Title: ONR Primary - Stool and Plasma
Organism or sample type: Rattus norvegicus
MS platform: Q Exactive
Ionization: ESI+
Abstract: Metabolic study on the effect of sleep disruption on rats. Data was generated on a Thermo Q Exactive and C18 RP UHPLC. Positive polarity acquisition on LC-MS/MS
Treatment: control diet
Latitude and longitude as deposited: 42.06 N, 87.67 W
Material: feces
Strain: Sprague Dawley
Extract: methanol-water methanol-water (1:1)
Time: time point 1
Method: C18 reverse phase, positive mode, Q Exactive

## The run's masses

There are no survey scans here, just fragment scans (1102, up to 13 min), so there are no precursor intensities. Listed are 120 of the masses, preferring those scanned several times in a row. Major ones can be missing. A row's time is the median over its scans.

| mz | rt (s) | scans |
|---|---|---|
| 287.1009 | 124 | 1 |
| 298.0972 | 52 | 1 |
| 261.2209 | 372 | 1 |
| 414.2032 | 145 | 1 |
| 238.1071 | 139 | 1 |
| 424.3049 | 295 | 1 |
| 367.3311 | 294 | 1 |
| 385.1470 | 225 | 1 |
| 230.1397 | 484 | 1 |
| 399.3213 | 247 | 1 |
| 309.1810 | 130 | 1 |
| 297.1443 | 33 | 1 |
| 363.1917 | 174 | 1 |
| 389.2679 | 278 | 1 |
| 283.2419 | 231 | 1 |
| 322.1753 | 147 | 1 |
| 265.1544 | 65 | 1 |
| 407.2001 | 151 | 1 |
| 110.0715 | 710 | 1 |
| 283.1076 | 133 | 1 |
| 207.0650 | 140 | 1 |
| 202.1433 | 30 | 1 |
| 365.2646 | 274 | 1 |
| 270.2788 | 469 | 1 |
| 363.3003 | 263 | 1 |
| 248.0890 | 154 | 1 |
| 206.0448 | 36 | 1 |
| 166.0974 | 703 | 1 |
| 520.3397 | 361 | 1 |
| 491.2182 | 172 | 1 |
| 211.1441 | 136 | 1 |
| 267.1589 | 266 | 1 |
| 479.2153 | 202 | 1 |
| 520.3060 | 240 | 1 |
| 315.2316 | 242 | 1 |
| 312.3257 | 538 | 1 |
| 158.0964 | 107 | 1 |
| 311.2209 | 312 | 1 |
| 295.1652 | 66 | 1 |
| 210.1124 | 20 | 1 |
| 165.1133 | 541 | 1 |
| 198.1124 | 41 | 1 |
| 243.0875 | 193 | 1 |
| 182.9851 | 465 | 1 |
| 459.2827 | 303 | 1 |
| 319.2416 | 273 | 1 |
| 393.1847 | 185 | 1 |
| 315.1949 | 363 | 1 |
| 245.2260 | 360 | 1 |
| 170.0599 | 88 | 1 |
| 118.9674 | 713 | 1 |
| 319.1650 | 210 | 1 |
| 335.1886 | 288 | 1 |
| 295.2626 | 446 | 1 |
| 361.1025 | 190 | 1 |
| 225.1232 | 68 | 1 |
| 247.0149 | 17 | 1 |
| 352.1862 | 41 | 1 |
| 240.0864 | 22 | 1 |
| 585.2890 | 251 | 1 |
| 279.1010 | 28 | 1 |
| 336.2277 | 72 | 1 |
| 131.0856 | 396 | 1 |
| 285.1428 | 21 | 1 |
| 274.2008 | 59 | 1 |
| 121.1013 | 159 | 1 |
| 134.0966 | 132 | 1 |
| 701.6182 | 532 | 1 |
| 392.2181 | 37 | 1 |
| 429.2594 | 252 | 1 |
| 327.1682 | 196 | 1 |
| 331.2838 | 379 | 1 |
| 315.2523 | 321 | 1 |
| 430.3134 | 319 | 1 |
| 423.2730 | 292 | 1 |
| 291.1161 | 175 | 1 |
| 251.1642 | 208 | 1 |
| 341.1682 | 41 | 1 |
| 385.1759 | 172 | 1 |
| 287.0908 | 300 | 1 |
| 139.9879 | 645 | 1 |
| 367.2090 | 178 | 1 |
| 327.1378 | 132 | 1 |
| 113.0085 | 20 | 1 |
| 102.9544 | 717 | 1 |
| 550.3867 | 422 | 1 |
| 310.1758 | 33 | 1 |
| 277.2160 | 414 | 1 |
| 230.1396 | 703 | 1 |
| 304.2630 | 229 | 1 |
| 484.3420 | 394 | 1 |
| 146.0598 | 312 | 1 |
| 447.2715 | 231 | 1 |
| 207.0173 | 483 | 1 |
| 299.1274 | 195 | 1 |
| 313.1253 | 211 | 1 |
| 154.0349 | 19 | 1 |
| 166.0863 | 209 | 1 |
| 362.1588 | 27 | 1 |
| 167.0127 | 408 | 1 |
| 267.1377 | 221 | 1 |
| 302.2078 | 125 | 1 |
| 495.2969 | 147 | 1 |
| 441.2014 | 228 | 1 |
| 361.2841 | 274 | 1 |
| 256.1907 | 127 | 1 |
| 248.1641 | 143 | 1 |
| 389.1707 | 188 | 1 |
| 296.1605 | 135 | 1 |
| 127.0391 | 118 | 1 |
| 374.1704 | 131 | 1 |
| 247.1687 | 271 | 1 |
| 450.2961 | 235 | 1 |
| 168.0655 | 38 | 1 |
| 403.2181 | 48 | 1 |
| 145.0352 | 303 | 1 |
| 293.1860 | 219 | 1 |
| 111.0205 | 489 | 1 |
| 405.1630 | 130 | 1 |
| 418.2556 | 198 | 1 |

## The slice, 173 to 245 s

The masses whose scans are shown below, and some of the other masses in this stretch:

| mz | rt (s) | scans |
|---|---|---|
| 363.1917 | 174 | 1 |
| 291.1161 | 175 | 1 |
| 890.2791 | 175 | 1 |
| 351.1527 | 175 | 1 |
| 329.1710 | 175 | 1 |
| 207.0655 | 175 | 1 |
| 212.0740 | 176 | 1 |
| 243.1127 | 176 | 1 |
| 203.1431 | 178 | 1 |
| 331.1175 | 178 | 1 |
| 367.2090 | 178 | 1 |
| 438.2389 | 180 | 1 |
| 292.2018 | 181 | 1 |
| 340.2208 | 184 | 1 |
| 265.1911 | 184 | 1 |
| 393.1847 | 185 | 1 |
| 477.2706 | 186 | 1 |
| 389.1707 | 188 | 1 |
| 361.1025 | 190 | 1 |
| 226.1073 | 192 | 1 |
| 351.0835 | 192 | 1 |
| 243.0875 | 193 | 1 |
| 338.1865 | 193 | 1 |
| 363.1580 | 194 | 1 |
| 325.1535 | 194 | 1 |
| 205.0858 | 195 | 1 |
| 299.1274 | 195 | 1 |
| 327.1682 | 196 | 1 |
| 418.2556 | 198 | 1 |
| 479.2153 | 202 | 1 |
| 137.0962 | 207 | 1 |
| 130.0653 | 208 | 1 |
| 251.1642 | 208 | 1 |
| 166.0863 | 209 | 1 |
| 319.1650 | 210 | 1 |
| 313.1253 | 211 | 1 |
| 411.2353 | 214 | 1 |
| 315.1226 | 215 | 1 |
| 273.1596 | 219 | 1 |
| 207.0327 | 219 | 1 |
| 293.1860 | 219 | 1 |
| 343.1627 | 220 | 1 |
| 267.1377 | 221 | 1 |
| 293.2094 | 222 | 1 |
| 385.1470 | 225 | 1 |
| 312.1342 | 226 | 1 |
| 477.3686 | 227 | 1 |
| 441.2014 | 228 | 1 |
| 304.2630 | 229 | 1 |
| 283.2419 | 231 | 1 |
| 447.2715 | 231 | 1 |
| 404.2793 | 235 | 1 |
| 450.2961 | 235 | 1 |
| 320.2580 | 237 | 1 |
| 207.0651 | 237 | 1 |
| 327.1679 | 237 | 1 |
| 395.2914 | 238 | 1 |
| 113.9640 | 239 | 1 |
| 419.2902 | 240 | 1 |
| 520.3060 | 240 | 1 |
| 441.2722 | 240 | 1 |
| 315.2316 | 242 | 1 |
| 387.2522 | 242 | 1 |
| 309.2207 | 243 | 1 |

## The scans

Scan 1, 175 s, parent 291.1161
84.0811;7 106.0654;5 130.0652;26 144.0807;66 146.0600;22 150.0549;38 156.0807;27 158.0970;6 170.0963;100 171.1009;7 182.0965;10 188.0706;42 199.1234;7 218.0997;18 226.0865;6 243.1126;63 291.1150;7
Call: Likely formula C15H18N2O2S ([M+H]+, ion C15H19N2O2S+).
Assigned peaks: m/z 84.0811 C5H10N+; m/z 106.0654 C7H8N+; m/z 130.0652 C9H8N+; m/z 144.0807 C10H10N+; m/z 146.0600 C9H8NO+; m/z 150.0549 C8H8NO2+; m/z 156.0807 C11H10N+; m/z 158.0970 C11H12N+; m/z 170.0963 C12H12N+; m/z 182.0965 C13H12N+; m/z 188.0706 C11H10NO2+; m/z 199.1234 C13H15N2+; m/z 218.0997 C13H16NS+; m/z 226.0865 C14H12NO2+; m/z 243.1126 C14H15N2O2+; m/z 291.1150 C15H19N2O2S+ precursor
Structure candidates for C15H18N2O2S [M+H]+, most likely first: CSCCC1NC(C(=O)O)Cc2c1[nH]c1ccccc21 (in silico), p=0.19; something else, p=0.81

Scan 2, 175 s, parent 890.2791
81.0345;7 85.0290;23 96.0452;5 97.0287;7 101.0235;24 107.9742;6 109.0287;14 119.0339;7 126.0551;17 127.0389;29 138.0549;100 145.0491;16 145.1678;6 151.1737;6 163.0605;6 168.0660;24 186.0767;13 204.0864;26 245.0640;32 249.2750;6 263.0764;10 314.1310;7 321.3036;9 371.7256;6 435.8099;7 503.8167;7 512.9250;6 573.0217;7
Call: Fragments with one fitting formula: 168.0660 C8H10NO3+, 163.0605 C6H11O5+, 138.0549 C7H8NO2+, 127.0389 C6H7O3+, 126.0551 C6H8NO2+, 109.0287 C6H5O2+, 101.0235 C4H5O3+, 97.0287 C5H5O2+, 85.0290 C4H5O2+.

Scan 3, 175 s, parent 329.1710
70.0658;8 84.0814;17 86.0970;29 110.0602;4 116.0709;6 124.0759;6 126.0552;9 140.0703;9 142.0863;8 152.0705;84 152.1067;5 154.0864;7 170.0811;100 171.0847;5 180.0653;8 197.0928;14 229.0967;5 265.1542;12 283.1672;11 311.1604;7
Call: Likely formula C15H24N2O6 ([M+H]+, ion C15H25N2O6+). Class: Carboxylic acids and derivatives.
Assigned peaks: m/z 70.0658 C4H8N+; m/z 84.0814 C5H10N+; m/z 86.0970 C5H12N+; m/z 110.0602 C6H8NO+; m/z 116.0709 C5H10NO2+; m/z 124.0759 C7H10NO+; m/z 126.0552 C6H8NO2+; m/z 140.0703 C7H10NO2+; m/z 142.0863 C7H12NO2+; m/z 152.0705 C8H10NO2+; m/z 152.1067 C9H14NO+; m/z 154.0864 C8H12NO2+; m/z 170.0811 C8H12NO3+; m/z 180.0653 C9H10NO3+; m/z 197.0928 C9H13N2O3+; m/z 229.0967 C13H13N2O2+; m/z 265.1542 C14H21N2O3+; m/z 311.1604 C15H23N2O5+

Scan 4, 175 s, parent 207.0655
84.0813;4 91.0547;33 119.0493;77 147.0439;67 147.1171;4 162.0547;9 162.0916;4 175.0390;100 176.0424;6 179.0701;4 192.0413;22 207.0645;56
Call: Putatively Sinapic acid (C11H12O5, [M+H-H2O]+): COc1cc(C=CC(=O)O)cc(OC)c1O No standard was run, so an isomer is possible. (Cinnamic acids and derivatives).
Assigned peaks: m/z 91.0547 C7H7+ benzyl/tropylium; m/z 119.0493 C8H7O+; m/z 147.0439 C9H7O2+ coumaroyl acylium; m/z 175.0390 C10H7O3+; m/z 179.0701 C10H11O3+; m/z 192.0413 C10H8O4+•; m/z 207.0645 C11H11O4+ precursor

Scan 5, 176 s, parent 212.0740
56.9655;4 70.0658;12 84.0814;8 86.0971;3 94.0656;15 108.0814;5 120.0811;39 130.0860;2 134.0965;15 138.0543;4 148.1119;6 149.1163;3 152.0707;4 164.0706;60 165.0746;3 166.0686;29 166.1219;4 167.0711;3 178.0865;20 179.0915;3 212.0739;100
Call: Best ion formula, uncertain: C10H14NO2S+.
Assigned peaks: m/z 70.0658 C4H8N+; m/z 84.0814 C5H10N+; m/z 94.0656 C6H8N+; m/z 108.0814 C7H10N+; m/z 120.0811 C8H10N+; m/z 130.0860 C6H12NO2+; m/z 134.0965 C9H12N+; m/z 138.0543 C7H8NO2+; m/z 148.1119 C10H14N+; m/z 152.0707 C8H10NO2+; m/z 164.0706 C9H10NO2+; m/z 166.0686 C9H12NS+; m/z 178.0865 C10H12NO2+; m/z 212.0739 C10H14NO2S+ precursor

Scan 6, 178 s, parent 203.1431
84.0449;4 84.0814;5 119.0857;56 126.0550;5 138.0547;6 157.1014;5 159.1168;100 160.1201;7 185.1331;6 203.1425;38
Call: Ion formula C14H19O+; adduct and structure open.
Assigned peaks: m/z 119.0857 C9H11+; m/z 157.1014 C12H13+; m/z 159.1168 C12H15+; m/z 185.1331 C14H17+; m/z 203.1425 C14H19O+ precursor

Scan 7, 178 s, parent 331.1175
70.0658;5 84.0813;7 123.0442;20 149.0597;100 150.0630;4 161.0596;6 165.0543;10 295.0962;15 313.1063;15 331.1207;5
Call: Likely formula C18H18O6 ([M+H]+, ion C18H19O6+). Class: Furanoid lignans.
Assigned peaks: m/z 123.0442 C7H7O2+; m/z 149.0597 C9H9O2+; m/z 161.0596 C10H9O2+; m/z 165.0543 C9H9O3+; m/z 295.0962 C18H15O4+; m/z 313.1063 C18H17O5+; m/z 331.1207 C18H19O6+ precursor
Structure candidates for C18H18O6 [M+H]+, most likely first: 3,4-bis[(3,4-dihydroxyphenyl)methyl]oxolan-2-one, O=C1OCC(Cc2ccc(O)c(O)c2)C1Cc1ccc(O)c(O)c1, p=0.13; O=C1OCC(Cc2cc(O)cc(O)c2)C1Cc1cc(O)cc(O)c1 (in silico), p=0.06; something else, p=0.81

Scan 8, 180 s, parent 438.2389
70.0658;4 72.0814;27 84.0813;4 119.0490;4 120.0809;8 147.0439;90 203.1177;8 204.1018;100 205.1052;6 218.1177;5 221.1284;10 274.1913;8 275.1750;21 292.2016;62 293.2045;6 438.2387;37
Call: Tentative: Dicoumaroyl Spermidine (C25H31N3O4, [M+H]+), O=C(C=Cc1ccc(O)cc1)NCCCCNCCCNC(=O)C=Cc1ccc(O)cc1, or a close isomer. (Benzenoids / Benzene and substituted derivatives).
Assigned peaks: m/z 72.0814 C4H10N+; m/z 119.0490 C8H7O+; m/z 147.0439 C9H7O2+; m/z 203.1177 C12H15N2O+; m/z 204.1018 C12H14NO2+; m/z 221.1284 C12H17N2O2+; m/z 274.1913 C16H24N3O+; m/z 275.1750 C16H23N2O2+; m/z 292.2016 C16H26N3O2+; m/z 438.2387 C25H32N3O4+ precursor

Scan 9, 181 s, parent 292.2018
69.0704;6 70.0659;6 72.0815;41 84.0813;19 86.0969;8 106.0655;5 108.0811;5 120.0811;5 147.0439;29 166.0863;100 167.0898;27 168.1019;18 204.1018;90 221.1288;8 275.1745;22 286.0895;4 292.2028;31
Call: Ion formula C16H26N3O2+; adduct and structure open.
Assigned peaks: m/z 69.0704 C5H9+; m/z 70.0659 C4H8N+; m/z 72.0815 C4H10N+; m/z 84.0813 C5H10N+; m/z 86.0969 C5H12N+; m/z 106.0655 C7H8N+; m/z 108.0811 C7H10N+; m/z 120.0811 C8H10N+; m/z 147.0439 C9H7O2+; m/z 166.0863 C9H12NO2+; m/z 168.1019 C9H14NO2+; m/z 204.1018 C12H14NO2+; m/z 221.1288 C12H17N2O2+; m/z 292.2028 C16H26N3O2+ precursor

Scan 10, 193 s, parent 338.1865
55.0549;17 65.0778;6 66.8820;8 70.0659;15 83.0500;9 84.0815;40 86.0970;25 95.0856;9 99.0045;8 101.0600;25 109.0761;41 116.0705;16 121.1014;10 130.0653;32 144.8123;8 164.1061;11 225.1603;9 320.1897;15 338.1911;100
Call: Formula candidates: C20H24N3O2+, score 0.64. The first would be C20H23N3O2 as [M+H]+. Assuming C20H24N3O2+: assigned product ions: 130.0653 C9H8N+, 121.1014 C9H13+, 116.0705 C5H10NO2+, 109.0761 C6H9N2+, 101.0600 C5H9O2+, 95.0856 C7H11+, 86.0970 C5H12N+, 84.0815 C5H10N+, 83.0500 C5H7O+, 70.0659 C4H8N+, 55.0549 C4H7+.

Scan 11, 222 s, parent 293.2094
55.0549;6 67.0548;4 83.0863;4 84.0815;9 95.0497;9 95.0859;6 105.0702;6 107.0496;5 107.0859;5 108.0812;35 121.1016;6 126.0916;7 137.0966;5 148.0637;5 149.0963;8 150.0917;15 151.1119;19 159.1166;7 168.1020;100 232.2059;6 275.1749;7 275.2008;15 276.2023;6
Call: Ion formula C18H29O3+; adduct and structure open. Some main peaks are unassigned, so the spectrum may be mixed.

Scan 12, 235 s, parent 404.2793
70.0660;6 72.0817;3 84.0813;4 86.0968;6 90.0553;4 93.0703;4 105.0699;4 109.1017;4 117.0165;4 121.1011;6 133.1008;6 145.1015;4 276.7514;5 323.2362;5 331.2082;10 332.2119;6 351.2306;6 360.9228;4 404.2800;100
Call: Best ion formula, uncertain: C24H38NO4+. This scan alone may not settle the call.
Assigned peaks: m/z 70.0660 C4H8N+; m/z 72.0817 C4H10N+; m/z 84.0813 C5H10N+; m/z 86.0968 C5H12N+; m/z 90.0553 C3H8NO2+; m/z 93.0703 C7H9+; m/z 105.0699 C8H9+; m/z 109.1017 C8H13+; m/z 121.1011 C9H13+; m/z 133.1008 C10H13+; m/z 145.1015 C11H13+; m/z 323.2362 C23H31O+; m/z 404.2800 C24H38NO4+ precursor
Structure candidates for C24H37NO4 [M+H]+, most likely first: COC1CC(=O)C23C(=O)NC(CC(C)C)C2C(C)C(C)=CC3C=C(C)CCC1O, p=0.05; CC(CCC(=O)O)C1CCC2C3CCC4CC(=O)CCC4(C)C3CC(=O)NC12C, p=0.05; Flavichalasine G, CC1=CC2C=C(C)C(C)C3C(CC(C)C)NC(=O)C23C(=O)CCC(O)C(O)CC1, p=0.04; something else, p=0.86

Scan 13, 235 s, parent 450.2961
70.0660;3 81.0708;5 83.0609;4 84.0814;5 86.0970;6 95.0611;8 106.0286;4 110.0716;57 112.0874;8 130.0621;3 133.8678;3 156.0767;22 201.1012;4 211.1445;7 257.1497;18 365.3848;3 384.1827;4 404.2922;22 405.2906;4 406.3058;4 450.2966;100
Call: Likely formula C24H39N3O5 ([M+H]+, ion C24H40N3O5+). Class: Carboxylic acids and derivatives.
Assigned peaks: m/z 70.0660 C4H8N+; m/z 81.0708 C6H9+; m/z 83.0609 C4H7N2+; m/z 84.0814 C5H10N+; m/z 86.0970 C5H12N+; m/z 95.0611 C5H7N2+; m/z 106.0286 C6H4NO+; m/z 110.0716 C5H8N3+; m/z 112.0874 C5H10N3+; m/z 130.0621 C4H8N3O2+; m/z 156.0767 C6H10N3O2+; m/z 211.1445 C11H19N2O2+; m/z 257.1497 C12H21N2O4+; m/z 404.2922 C23H38N3O3+; m/z 406.3058 C23H40N3O3+; m/z 450.2966 C24H40N3O5+ precursor

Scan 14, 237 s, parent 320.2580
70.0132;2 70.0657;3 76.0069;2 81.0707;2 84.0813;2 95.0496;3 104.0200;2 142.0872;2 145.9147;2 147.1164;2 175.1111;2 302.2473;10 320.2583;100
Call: Ion formula C20H34NO2+; adduct and structure open.
Assigned peaks: m/z 70.0657 C4H8N+; m/z 81.0707 C6H9+; m/z 84.0813 C5H10N+; m/z 95.0496 C6H7O+; m/z 142.0872 C7H12NO2+; m/z 147.1164 C11H15+; m/z 175.1111 C12H15O+; m/z 302.2473 C20H32NO+; m/z 320.2583 C20H34NO2+ precursor
Structure candidates for C20H33NO2 [M+H]+, most likely first: 20-aminoicosa-5,8,11,14-tetraenoic acid, NCCCCCC=CCC=CCC=CCC=CCCCC(=O)O, p=0.06; CN1CCCCC1C=CC1C2CCCCC2CC2C(O)OCC12, p=0.04; something else, p=0.90

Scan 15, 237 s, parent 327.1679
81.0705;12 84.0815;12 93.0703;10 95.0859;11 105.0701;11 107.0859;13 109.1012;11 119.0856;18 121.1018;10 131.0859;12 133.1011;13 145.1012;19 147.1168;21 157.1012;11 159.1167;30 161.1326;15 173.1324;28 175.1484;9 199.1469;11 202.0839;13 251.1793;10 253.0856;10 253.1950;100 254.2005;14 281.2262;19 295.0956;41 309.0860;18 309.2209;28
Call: Best ion formula, uncertain: C17H24N2NaO3+. This scan alone may not settle the call.
Assigned peaks: m/z 81.0705 C6H9+; m/z 84.0815 C5H10N+; m/z 93.0703 C7H9+; m/z 95.0859 C7H11+; m/z 105.0701 C8H9+; m/z 107.0859 C8H11+; m/z 109.1012 C8H13+; m/z 119.0856 C9H11+; m/z 121.1018 C9H13+; m/z 131.0859 C10H11+; m/z 133.1011 C10H13+; m/z 145.1012 C11H13+; m/z 147.1168 C11H15+; m/z 157.1012 C12H13+; m/z 159.1167 C12H15+; m/z 161.1326 C12H17+; m/z 173.1324 C13H17+; m/z 175.1484 C13H19+; m/z 202.0839 C10H13NNaO2+

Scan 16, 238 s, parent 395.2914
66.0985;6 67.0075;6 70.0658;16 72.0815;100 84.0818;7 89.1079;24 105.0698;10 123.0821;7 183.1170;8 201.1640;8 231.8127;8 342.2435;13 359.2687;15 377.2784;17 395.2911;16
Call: Best ion formula, uncertain: C22H39N2O4+. This scan alone may not settle the call.
Assigned peaks: m/z 70.0658 C4H8N+; m/z 72.0815 C4H10N+; m/z 84.0818 C5H10N+; m/z 89.1079 C4H13N2+; m/z 105.0698 C8H9+; m/z 183.1170 C14H15+; m/z 201.1640 C15H21+; m/z 342.2435 C22H32NO2+; m/z 359.2687 C22H35N2O2+; m/z 395.2911 C22H39N2O4+ precursor

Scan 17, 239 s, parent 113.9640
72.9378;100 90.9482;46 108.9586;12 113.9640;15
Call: Probably not a sample metabolite as such: iron adduct ion, FeC2H4NO+.

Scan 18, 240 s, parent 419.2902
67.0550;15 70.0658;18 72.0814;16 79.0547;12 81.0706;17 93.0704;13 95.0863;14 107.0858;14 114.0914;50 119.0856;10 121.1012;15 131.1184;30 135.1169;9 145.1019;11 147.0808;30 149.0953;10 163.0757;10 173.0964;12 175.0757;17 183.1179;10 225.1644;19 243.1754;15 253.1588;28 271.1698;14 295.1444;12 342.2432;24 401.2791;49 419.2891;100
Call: Ion formula C24H39N2O4+; adduct and structure open.
Assigned peaks: m/z 67.0550 C5H7+; m/z 70.0658 C4H8N+; m/z 72.0814 C4H10N+; m/z 79.0547 C6H7+; m/z 81.0706 C6H9+; m/z 93.0704 C7H9+; m/z 95.0863 C7H11+; m/z 107.0858 C8H11+; m/z 114.0914 C6H12NO+; m/z 119.0856 C9H11+; m/z 121.1012 C9H13+; m/z 131.1184 C6H15N2O+; m/z 135.1169 C10H15+; m/z 145.1019 C11H13+; m/z 147.0808 C10H11O+; m/z 163.0757 C10H11O2+; m/z 173.0964 C12H13O+; m/z 175.0757 C11H11O2+; m/z 183.1179 C14H15+; m/z 225.1644 C17H21+; m/z 243.1754 C17H23O+; m/z 271.1698 C18H23O2+; m/z 342.2432 C22H32NO2+; m/z 401.2791 C24H37N2O3+; m/z 419.2891 C24H39N2O4+ precursor

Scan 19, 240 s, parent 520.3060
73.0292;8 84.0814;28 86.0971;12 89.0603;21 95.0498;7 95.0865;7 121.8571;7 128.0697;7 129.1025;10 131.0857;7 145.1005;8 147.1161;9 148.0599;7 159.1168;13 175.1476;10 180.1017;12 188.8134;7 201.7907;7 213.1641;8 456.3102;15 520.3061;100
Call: Likely formula C27H47NO5S ([M+Na]+, ion C27H47NNaO5S+). Class: Steroids and steroid derivatives. This ion alone may not settle the call.
Assigned peaks: m/z 73.0292 C3H5O2+; m/z 84.0814 C5H10N+; m/z 86.0971 C5H12N+; m/z 95.0498 C6H7O+; m/z 95.0865 C7H11+; m/z 131.0857 C10H11+; m/z 145.1005 C11H13+; m/z 147.1161 C11H15+; m/z 148.0599 C5H10NO4+; m/z 159.1168 C12H15+; m/z 175.1476 C13H19+; m/z 180.1017 C10H14NO2+; m/z 213.1641 C16H21+; m/z 456.3102 C26H43NNaO4+; m/z 520.3061 C27H47NNaO5S+ precursor

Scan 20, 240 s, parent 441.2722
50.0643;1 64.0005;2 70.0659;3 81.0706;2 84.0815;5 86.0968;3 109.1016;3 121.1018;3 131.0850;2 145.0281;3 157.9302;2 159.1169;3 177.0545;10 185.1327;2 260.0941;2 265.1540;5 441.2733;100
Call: Best ion formula, uncertain: C24H38N2NaO4+. This scan alone may not settle the call.
Assigned peaks: m/z 70.0659 C4H8N+; m/z 81.0706 C6H9+; m/z 84.0815 C5H10N+; m/z 86.0968 C5H12N+; m/z 109.1016 C8H13+; m/z 121.1018 C9H13+; m/z 131.0850 C10H11+; m/z 145.0281 C9H5O2+; m/z 159.1169 C12H15+; m/z 177.0545 C10H9O3+; m/z 185.1327 C14H17+; m/z 265.1540 C14H21N2O3+; m/z 441.2733 C24H38N2NaO4+ precursor
Structure candidates for C24H38N2O4 [M+Na]+, most likely first: CCCCCCCCCC(=O)NCCCCNC(=O)C=Cc1ccc(O)c(OC)c1 (in silico), p=0.12; something else, p=0.88

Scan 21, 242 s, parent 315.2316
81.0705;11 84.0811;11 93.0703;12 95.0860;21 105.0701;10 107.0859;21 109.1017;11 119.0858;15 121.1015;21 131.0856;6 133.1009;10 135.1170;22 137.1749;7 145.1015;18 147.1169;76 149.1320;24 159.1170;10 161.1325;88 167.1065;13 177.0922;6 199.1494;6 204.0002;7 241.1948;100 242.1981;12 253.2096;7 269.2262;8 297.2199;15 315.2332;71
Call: Fragments with one fitting formula: 161.1325 C12H17+, 159.1170 C12H15+, 149.1320 C11H17+, 147.1169 C11H15+, 145.1015 C11H13+, 135.1170 C10H15+, 133.1009 C10H13+, 131.0856 C10H11+, 121.1015 C9H13+, 119.0858 C9H11+, 109.1017 C8H13+, 107.0859 C8H11+, 105.0701 C8H9+, 95.0860 C7H11+, 93.0703 C7H9+, 84.0811 C5H10N+, 81.0705 C6H9+.

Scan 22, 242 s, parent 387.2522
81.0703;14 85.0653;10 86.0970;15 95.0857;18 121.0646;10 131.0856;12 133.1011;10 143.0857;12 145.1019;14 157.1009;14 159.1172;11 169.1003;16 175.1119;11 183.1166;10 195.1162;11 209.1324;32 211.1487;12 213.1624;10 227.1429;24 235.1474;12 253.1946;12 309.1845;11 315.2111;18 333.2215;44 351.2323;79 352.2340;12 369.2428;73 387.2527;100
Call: Mass differences fit H2O to 369.2428, 2 H2O to 351.2323, 3 H2O to 333.2215. Fragments with one fitting formula: 159.1172 C12H15+, 157.1009 C12H13+, 145.1019 C11H13+, 143.0857 C11H11+, 133.1011 C10H13+, 131.0856 C10H11+, 121.0646 C8H9O+, 95.0857 C7H11+, 86.0970 C5H12N+, 85.0653 C5H9O+, 81.0703 C6H9+. Possible markers: 86.0970 (leucine or isoleucine immonium).

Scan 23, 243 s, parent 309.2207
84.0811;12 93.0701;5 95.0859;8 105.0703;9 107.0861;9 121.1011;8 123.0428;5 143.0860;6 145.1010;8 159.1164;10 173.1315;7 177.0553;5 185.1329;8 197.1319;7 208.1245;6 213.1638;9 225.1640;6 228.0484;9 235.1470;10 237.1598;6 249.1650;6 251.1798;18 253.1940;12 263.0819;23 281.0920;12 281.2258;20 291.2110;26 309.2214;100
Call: Mass differences fit H2O to 291.2110, CO to 281.2258. Fragments with one fitting formula: 159.1164 C12H15+, 145.1010 C11H13+, 143.0860 C11H11+, 121.1011 C9H13+, 107.0861 C8H11+, 105.0703 C8H9+, 95.0859 C7H11+, 93.0701 C7H9+, 84.0811 C5H10N+. Possible markers: 84.0811 (lysine or pipecolate immonium).

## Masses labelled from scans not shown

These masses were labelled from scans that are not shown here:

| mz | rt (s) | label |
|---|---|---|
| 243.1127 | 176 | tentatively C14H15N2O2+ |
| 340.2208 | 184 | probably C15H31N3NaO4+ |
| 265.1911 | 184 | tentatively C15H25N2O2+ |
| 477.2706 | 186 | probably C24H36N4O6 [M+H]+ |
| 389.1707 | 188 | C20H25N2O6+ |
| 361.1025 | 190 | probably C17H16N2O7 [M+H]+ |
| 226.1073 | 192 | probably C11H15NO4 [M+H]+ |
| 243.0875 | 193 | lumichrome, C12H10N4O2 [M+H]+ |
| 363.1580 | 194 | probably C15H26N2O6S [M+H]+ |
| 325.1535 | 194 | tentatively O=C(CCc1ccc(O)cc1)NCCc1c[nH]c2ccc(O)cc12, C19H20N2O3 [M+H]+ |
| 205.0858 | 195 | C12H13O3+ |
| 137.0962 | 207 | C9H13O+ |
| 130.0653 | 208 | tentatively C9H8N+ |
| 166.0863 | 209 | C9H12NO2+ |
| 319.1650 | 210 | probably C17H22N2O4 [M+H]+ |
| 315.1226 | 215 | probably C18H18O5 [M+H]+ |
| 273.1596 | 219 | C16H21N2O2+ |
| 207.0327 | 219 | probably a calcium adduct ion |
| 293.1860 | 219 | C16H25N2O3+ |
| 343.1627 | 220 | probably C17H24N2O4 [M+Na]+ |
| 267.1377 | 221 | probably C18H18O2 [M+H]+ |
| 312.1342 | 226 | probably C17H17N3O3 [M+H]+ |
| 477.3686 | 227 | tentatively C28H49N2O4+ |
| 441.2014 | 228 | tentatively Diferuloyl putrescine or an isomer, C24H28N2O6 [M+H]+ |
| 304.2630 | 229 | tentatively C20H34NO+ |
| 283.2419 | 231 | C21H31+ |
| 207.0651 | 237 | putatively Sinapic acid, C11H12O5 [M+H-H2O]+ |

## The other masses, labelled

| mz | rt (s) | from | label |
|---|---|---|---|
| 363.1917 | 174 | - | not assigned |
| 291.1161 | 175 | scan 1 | probably C15H18N2O2S [M+H]+ |
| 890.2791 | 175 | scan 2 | not assigned |
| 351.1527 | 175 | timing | probably [M+Na]+ of the molecule that gives 329.1710 (C15H24N2O6) |
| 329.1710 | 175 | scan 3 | probably C15H24N2O6 [M+H]+ |
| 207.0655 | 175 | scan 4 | putatively Sinapic acid, C11H12O5 [M+H-H2O]+ |
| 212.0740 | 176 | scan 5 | tentatively C10H14NO2S+ |
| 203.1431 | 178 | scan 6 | C14H19O+ |
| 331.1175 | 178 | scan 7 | probably C18H18O6 [M+H]+ |
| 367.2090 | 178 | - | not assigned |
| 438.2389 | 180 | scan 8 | tentatively Dicoumaroyl Spermidine or an isomer, C25H31N3O4 [M+H]+ |
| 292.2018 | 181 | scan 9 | C16H26N3O2+ |
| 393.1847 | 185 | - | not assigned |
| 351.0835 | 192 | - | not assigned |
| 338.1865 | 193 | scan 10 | not assigned |
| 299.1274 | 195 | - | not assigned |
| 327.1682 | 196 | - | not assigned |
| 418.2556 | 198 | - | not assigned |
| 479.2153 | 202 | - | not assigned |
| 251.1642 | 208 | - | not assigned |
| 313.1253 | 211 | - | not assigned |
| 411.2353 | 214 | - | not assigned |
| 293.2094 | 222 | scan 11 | probably C18H29O3+ (the spectrum may be mixed) |
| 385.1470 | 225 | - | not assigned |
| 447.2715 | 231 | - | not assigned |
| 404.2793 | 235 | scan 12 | tentatively C24H38NO4+ |
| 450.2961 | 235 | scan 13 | probably C24H39N3O5 [M+H]+ |
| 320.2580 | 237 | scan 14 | C20H34NO2+ |
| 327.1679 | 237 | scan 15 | tentatively C17H24N2NaO3+ |
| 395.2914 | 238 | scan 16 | tentatively C22H39N2O4+ |
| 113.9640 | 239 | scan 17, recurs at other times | probably an iron adduct ion (perhaps background, or a peak's tail) |
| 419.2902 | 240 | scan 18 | C24H39N2O4+ |
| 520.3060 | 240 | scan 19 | probably C27H47NO5S [M+Na]+ |
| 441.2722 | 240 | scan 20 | tentatively C24H38N2NaO4+ |
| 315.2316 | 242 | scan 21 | not assigned |
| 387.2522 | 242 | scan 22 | not assigned |
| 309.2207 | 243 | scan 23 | not assigned |

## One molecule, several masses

- At 175 s, 2 masses probably come from one molecule, C15H24N2O6: 329.1710 [M+H]+ and 351.1527 [M+Na]+.